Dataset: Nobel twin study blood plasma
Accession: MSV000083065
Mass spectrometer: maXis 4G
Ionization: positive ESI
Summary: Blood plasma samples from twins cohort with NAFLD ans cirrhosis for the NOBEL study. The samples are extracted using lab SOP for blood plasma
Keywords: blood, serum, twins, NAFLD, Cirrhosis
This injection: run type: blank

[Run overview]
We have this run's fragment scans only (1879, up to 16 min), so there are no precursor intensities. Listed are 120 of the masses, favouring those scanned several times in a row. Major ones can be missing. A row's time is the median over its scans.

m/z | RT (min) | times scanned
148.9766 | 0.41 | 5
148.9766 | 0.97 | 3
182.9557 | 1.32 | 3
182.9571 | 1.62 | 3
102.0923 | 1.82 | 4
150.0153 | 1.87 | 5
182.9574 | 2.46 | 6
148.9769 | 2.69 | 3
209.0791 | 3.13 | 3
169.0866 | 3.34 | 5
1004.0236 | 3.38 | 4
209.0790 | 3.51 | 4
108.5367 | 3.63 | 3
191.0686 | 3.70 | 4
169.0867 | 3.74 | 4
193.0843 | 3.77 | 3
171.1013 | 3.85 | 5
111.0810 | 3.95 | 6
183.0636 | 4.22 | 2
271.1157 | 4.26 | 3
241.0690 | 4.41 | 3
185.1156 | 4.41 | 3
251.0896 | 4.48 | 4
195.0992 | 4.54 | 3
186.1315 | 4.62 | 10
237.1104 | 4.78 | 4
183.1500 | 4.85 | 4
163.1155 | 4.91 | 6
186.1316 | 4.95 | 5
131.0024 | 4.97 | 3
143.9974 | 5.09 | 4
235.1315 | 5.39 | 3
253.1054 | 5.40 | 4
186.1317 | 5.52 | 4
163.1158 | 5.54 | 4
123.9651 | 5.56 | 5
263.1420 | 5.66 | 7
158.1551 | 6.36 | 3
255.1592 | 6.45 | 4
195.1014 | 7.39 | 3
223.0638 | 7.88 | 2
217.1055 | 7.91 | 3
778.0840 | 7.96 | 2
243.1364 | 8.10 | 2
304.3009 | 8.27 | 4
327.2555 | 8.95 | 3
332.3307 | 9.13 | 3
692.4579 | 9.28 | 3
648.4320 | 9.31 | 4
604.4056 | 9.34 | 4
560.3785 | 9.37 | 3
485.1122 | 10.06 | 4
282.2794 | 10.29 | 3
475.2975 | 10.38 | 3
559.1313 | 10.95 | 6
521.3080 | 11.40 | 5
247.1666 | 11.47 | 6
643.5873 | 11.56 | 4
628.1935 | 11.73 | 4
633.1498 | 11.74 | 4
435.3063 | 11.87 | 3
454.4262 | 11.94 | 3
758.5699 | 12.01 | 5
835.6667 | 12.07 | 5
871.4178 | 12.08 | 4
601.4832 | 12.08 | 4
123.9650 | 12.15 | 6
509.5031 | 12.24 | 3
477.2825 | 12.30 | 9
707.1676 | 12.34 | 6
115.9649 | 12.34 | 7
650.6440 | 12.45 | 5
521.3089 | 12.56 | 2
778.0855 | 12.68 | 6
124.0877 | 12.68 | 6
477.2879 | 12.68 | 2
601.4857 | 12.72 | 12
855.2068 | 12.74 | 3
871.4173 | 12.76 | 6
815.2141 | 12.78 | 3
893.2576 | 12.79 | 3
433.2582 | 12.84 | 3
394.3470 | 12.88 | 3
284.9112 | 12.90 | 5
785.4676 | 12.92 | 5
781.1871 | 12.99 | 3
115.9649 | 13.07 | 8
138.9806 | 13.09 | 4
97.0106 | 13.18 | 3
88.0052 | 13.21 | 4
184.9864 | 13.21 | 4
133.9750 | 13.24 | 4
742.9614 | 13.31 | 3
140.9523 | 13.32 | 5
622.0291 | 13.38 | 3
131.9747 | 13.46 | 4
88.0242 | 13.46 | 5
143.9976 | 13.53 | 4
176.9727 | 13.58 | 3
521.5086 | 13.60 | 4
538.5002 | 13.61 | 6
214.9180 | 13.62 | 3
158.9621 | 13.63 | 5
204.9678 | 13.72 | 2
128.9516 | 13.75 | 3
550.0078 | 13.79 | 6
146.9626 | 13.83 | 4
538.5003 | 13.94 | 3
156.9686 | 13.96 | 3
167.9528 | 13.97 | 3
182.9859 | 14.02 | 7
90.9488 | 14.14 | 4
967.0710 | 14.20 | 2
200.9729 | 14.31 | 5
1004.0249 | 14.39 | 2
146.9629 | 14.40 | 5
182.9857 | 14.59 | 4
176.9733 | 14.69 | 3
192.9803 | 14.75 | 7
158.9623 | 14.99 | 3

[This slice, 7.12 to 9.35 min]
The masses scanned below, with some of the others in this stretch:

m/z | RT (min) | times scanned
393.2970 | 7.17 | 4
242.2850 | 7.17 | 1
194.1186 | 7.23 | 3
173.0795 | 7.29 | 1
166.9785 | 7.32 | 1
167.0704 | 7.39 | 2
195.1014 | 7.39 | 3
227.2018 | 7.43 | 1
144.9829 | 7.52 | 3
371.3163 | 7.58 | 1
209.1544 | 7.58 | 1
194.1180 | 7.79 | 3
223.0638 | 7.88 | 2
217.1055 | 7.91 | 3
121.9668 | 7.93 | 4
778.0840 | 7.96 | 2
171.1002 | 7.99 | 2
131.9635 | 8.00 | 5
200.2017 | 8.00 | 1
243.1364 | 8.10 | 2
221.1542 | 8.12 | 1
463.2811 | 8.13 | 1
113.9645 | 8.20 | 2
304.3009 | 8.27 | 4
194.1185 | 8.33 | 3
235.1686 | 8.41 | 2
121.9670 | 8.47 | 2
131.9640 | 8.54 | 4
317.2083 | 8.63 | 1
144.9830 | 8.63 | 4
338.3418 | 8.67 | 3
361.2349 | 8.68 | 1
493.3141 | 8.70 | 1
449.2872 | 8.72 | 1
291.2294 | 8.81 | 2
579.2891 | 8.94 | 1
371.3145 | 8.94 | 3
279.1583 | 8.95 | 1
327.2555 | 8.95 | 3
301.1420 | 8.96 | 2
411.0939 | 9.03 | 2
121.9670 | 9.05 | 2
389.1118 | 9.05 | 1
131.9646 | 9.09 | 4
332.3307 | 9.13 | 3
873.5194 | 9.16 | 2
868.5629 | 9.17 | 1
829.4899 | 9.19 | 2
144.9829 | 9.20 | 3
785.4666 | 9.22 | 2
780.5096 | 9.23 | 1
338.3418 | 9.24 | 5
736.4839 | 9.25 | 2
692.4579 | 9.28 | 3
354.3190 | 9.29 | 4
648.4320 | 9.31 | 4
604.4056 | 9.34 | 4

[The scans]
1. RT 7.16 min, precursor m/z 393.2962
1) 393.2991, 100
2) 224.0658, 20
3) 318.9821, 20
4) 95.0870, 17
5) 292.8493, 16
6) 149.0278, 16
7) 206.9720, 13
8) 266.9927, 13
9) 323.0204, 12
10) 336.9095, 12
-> Ion formula probably C22H42NaO4+. This ion alone may not settle the call. Much of the strong signal is not assigned to this ion.

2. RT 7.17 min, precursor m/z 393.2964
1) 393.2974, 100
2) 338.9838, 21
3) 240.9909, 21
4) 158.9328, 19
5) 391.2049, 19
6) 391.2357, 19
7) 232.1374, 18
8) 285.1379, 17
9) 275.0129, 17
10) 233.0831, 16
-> Ion formula probably C22H42NaO4+. This ion alone may not settle the call. Much of the strong signal is not assigned to this ion.

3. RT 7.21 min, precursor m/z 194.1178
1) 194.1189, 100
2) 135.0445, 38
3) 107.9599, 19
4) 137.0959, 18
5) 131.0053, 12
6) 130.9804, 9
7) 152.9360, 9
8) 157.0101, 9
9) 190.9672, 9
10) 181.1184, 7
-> Neutral losses: C3H9N to 135.0445. Assigned ions: 137.0959 C9H13O+, 135.0445 C8H7O2+. Ion formula C11H16NO2+; adduct and structure open.

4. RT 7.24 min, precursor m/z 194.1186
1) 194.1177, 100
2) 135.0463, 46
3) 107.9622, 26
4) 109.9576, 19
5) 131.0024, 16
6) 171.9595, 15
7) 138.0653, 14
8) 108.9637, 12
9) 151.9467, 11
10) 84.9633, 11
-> Ion formula C11H16NO2+; adduct and structure open. This scan alone may not settle the call. Much of the strong signal is not assigned to this ion.

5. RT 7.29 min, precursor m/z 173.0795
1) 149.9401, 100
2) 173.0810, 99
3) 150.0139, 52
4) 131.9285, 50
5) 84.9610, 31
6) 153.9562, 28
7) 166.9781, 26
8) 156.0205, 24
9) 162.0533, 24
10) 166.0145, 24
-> Formula: undetermined. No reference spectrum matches.

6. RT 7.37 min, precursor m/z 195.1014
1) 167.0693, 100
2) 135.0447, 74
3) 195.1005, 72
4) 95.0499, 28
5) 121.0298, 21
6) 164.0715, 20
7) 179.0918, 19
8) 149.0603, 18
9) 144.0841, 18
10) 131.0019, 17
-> Assigned ions: 167.0693 C9H11O3+, 135.0447 C8H7O2+. Ion formula C11H15O3+; adduct and structure open. Confidence 0.97.

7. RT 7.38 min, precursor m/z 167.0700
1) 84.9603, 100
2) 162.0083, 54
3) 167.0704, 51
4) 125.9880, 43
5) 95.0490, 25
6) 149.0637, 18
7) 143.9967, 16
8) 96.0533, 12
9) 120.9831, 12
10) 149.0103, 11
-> Ion formula probably C9H11O3+. Much of the strong signal is not assigned to this ion.

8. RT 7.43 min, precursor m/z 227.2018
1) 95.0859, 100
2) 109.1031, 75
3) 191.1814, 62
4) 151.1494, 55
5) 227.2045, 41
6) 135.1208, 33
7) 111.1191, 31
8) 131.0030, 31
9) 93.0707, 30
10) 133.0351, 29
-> Neutral losses: 2 H2O to 191.1814. Ion formula probably C14H27O2+. This scan alone may not settle the call. Much of the strong signal is not assigned to this ion.

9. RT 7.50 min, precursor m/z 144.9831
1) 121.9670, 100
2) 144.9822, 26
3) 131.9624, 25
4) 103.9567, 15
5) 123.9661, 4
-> Likely inorganic or metal-containing ion. This scan alone may not settle the call. Confidence 0.67.

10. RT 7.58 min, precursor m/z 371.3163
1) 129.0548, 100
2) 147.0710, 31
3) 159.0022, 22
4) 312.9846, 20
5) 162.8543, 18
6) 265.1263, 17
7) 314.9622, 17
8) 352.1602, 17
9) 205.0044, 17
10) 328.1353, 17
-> Ion formula probably C22H43O4+. Much of the strong signal is not assigned to this ion.

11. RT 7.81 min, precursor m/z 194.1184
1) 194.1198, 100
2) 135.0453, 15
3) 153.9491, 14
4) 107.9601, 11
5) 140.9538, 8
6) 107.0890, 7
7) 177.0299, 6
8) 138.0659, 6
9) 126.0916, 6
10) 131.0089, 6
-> Neutral losses: C3H9N to 135.0453. Formula: undetermined. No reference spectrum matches.

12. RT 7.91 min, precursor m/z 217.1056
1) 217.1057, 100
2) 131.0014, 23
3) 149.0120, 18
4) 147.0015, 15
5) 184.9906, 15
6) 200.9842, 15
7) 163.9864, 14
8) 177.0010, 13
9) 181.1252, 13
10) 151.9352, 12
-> Formula: undetermined. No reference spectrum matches.

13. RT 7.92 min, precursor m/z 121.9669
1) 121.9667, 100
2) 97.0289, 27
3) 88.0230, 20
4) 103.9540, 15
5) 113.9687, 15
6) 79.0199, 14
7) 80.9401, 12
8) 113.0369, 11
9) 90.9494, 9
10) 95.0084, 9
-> Likely inorganic or metal-containing ion. This scan alone may not settle the call. Confidence 0.78.

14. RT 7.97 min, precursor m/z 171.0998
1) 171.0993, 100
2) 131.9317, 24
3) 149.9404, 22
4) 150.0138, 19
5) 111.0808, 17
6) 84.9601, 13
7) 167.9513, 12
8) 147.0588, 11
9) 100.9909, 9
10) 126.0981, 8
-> Formula: undetermined. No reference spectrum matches.

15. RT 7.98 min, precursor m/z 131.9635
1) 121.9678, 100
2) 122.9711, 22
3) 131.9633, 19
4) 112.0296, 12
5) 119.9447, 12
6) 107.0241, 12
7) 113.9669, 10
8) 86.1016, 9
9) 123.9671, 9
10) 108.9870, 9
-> Likely inorganic or metal-containing ion. Confidence 0.65.

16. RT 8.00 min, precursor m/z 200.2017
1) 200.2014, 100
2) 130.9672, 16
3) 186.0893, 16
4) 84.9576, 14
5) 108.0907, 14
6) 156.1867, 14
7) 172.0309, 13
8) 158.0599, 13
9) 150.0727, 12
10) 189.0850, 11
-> Ion formula probably C12H26NO+. This scan alone may not settle the call. Much of the strong signal is not assigned to this ion.

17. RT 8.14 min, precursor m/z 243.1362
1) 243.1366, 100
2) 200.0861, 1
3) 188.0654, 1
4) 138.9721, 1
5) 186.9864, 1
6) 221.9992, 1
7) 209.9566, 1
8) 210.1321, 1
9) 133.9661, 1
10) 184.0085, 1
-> Ion formula probably C14H20NaO2+. This ion alone may not settle the call.

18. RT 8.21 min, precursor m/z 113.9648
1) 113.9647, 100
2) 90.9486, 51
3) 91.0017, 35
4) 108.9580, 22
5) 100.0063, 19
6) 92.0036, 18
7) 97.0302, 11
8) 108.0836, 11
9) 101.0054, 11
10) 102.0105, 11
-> Formula: undetermined. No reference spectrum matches.

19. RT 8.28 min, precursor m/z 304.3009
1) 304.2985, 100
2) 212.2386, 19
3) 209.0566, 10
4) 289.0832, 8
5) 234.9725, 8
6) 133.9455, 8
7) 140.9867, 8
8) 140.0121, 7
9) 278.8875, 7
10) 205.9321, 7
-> Ion formula probably C21H38N+. This scan alone may not settle the call.

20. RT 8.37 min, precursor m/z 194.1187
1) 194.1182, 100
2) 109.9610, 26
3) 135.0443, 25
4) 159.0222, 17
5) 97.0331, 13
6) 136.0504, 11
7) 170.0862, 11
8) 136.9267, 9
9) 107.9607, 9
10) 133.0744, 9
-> Neutral losses: C3H9N to 135.0443. Ion formula probably C11H16NO2+. This scan alone may not settle the call.

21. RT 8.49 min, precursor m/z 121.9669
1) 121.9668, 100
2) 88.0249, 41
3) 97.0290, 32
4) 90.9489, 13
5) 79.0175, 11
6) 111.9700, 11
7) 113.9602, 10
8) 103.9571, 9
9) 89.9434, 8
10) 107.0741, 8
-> Likely inorganic or metal-containing ion. This scan alone may not settle the call. Confidence 0.78.

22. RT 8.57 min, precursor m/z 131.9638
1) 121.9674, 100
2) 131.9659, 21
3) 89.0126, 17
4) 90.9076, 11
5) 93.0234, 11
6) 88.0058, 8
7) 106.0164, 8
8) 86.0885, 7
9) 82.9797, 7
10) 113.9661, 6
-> Likely inorganic or metal-containing ion. Confidence 0.80.

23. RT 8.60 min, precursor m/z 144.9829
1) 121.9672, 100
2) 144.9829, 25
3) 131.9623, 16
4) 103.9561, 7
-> Likely inorganic or metal-containing ion. This scan alone may not settle the call. Confidence 0.62.

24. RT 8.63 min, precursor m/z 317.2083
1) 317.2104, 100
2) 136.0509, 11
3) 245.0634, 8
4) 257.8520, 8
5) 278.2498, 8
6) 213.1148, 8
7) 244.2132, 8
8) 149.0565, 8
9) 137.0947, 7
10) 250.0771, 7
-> Ion formula C18H30NaO3+; adduct and structure open. This ion alone may not settle the call.

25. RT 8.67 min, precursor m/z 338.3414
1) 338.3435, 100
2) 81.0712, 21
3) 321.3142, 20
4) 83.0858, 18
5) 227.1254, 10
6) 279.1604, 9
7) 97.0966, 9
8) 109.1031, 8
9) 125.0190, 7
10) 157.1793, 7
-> Neutral losses: NH3 to 321.3142. Assigned ions: 321.3142 C22H41O+, 83.0858 C6H11+. Ion formula probably C22H44NO+.

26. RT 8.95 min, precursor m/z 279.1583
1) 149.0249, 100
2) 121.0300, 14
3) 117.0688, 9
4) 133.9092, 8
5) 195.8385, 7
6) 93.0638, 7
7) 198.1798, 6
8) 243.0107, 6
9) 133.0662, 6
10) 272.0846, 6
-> Likely formula C16H22O4 ([M+H]+, ion C16H23O4+). Much of the strong signal is not assigned to this ion.

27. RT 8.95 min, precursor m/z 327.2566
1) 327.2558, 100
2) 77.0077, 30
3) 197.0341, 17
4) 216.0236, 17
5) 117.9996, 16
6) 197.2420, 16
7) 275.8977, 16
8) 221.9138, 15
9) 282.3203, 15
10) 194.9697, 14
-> Formula: undetermined. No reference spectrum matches.

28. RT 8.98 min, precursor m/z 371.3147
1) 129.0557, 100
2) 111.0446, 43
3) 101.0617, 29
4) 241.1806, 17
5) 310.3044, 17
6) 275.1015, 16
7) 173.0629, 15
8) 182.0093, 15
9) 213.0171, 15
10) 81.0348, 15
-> Assigned product ions: 241.1806 C14H25O3+, 111.0446 C6H7O2+. Ion formula probably C22H43O4+. Much of the strong signal is not assigned to this ion.

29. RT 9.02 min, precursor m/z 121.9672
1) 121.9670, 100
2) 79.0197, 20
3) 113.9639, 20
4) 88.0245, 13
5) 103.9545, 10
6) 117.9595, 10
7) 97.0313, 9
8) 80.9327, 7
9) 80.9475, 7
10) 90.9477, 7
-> Likely inorganic or metal-containing ion. Confidence 0.80.

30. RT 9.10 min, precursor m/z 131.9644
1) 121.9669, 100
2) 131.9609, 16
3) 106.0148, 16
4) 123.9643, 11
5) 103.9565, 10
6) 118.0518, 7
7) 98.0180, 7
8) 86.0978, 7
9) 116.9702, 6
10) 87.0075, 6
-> Likely inorganic or metal-containing ion. This scan alone may not settle the call. Confidence 0.78.

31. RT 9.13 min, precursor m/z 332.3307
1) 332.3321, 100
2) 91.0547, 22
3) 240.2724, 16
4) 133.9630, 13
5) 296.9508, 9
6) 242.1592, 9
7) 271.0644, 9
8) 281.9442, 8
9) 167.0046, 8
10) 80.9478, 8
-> Ion formula probably C23H42N+.

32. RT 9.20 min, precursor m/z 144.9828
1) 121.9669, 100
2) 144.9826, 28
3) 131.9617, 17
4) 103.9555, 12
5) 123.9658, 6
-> Ion formula probably C5H2N2NaS+. The call may need more than this one scan. Much of the strong signal is not assigned to this ion.

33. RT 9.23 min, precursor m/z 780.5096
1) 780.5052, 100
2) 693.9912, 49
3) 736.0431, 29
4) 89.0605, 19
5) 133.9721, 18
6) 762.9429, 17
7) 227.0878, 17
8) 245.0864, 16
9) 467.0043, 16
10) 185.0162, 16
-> Formula: undetermined. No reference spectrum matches.

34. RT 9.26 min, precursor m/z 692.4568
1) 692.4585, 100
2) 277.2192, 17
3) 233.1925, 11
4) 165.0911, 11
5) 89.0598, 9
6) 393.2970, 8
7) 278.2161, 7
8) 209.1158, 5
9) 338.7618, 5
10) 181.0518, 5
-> Ion formula probably C35H66NO12+. The call may need more than this one scan.

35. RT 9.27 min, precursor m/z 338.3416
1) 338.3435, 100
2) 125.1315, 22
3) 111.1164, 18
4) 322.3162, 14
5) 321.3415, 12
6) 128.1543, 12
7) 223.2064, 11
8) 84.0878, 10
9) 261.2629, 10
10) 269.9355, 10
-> Ion formula C22H44NO+; adduct and structure open. This scan alone may not settle the call.

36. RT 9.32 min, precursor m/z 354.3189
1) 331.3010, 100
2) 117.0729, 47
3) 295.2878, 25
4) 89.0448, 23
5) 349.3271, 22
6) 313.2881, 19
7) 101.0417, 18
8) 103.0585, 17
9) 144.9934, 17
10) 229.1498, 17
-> Formula: undetermined. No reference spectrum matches.

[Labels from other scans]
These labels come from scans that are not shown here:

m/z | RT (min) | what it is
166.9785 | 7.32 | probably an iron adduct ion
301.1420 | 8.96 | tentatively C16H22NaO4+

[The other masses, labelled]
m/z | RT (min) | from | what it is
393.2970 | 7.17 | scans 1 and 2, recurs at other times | tentatively C22H42NaO4+ (the spectrum may be mixed) (perhaps background, or a peak's tail)
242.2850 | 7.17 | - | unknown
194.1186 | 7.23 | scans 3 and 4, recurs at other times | probably C11H16NO2+ (perhaps background, or a peak's tail)
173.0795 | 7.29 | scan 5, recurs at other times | unknown (perhaps background, or a peak's tail)
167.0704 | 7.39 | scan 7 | tentatively C9H11O3+ (the spectrum may be mixed)
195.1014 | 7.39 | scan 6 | C11H15O3+
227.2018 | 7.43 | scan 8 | tentatively C14H27O2+ (the spectrum may be mixed)
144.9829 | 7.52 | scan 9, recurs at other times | probably an inorganic or metal-containing ion (perhaps background, or a peak's tail)
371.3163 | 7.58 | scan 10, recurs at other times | tentatively C22H43O4+ (the spectrum may be mixed) (perhaps background, or a peak's tail)
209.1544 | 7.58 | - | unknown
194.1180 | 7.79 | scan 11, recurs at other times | unknown (perhaps background, or a peak's tail)
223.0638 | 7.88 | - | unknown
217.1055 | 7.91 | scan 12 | unknown
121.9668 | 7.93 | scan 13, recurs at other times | probably an inorganic or metal-containing ion (perhaps background, or a peak's tail)
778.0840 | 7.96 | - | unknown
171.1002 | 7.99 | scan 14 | unknown
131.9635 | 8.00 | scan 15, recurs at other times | probably an inorganic or metal-containing ion (perhaps background, or a peak's tail)
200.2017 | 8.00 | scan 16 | tentatively C12H26NO+ (the spectrum may be mixed)
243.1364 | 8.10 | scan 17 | tentatively C14H20NaO2+
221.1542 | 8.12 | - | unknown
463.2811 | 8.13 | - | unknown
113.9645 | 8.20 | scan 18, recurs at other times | unknown (perhaps background, or a peak's tail)
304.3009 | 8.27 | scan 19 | tentatively C21H38N+
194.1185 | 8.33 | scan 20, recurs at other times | tentatively C11H16NO2+ (perhaps background, or a peak's tail)
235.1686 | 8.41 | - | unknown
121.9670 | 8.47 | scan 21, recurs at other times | probably an inorganic or metal-containing ion (perhaps background, or a peak's tail)
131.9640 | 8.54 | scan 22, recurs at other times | probably an inorganic or metal-containing ion (perhaps background, or a peak's tail)
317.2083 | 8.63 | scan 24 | probably C18H30NaO3+
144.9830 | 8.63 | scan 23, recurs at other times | probably an inorganic or metal-containing ion (perhaps background, or a peak's tail)
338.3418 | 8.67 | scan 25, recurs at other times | tentatively C22H44NO+ (perhaps background, or a peak's tail)
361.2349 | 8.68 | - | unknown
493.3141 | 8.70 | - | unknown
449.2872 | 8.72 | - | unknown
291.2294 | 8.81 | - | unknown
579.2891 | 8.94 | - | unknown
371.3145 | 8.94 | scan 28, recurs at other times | tentatively C22H43O4+ (the spectrum may be mixed) (perhaps background, or a peak's tail)
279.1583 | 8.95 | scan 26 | probably C16H22O4 [M+H]+ (the spectrum may be mixed)
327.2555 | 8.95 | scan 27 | unknown
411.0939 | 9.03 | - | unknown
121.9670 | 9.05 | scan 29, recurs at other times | probably an inorganic or metal-containing ion (perhaps background, or a peak's tail)
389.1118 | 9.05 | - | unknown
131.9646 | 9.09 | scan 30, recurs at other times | probably an inorganic or metal-containing ion (perhaps background, or a peak's tail)
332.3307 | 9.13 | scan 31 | tentatively C23H42N+
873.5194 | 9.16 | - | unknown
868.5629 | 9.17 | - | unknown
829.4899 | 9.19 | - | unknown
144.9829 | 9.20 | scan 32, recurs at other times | tentatively C5H2N2NaS+ (the spectrum may be mixed) (perhaps background, or a peak's tail)
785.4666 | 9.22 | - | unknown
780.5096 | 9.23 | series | likely a PEG-type polymer or detergent, in a series with steps of C2H4O
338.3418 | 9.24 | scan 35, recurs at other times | probably C22H44NO+ (perhaps background, or a peak's tail)
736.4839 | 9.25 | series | likely a PEG-type polymer or detergent, in a series with steps of C2H4O
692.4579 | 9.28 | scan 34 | tentatively C35H66NO12+, in a PEG-type series, so probably a contaminant
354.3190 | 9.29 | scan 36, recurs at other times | unknown (perhaps background, or a peak's tail)
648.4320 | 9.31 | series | likely a PEG-type polymer or detergent, in a series with steps of C2H4O
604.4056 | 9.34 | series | likely a PEG-type polymer or detergent, in a series with steps of C2H4O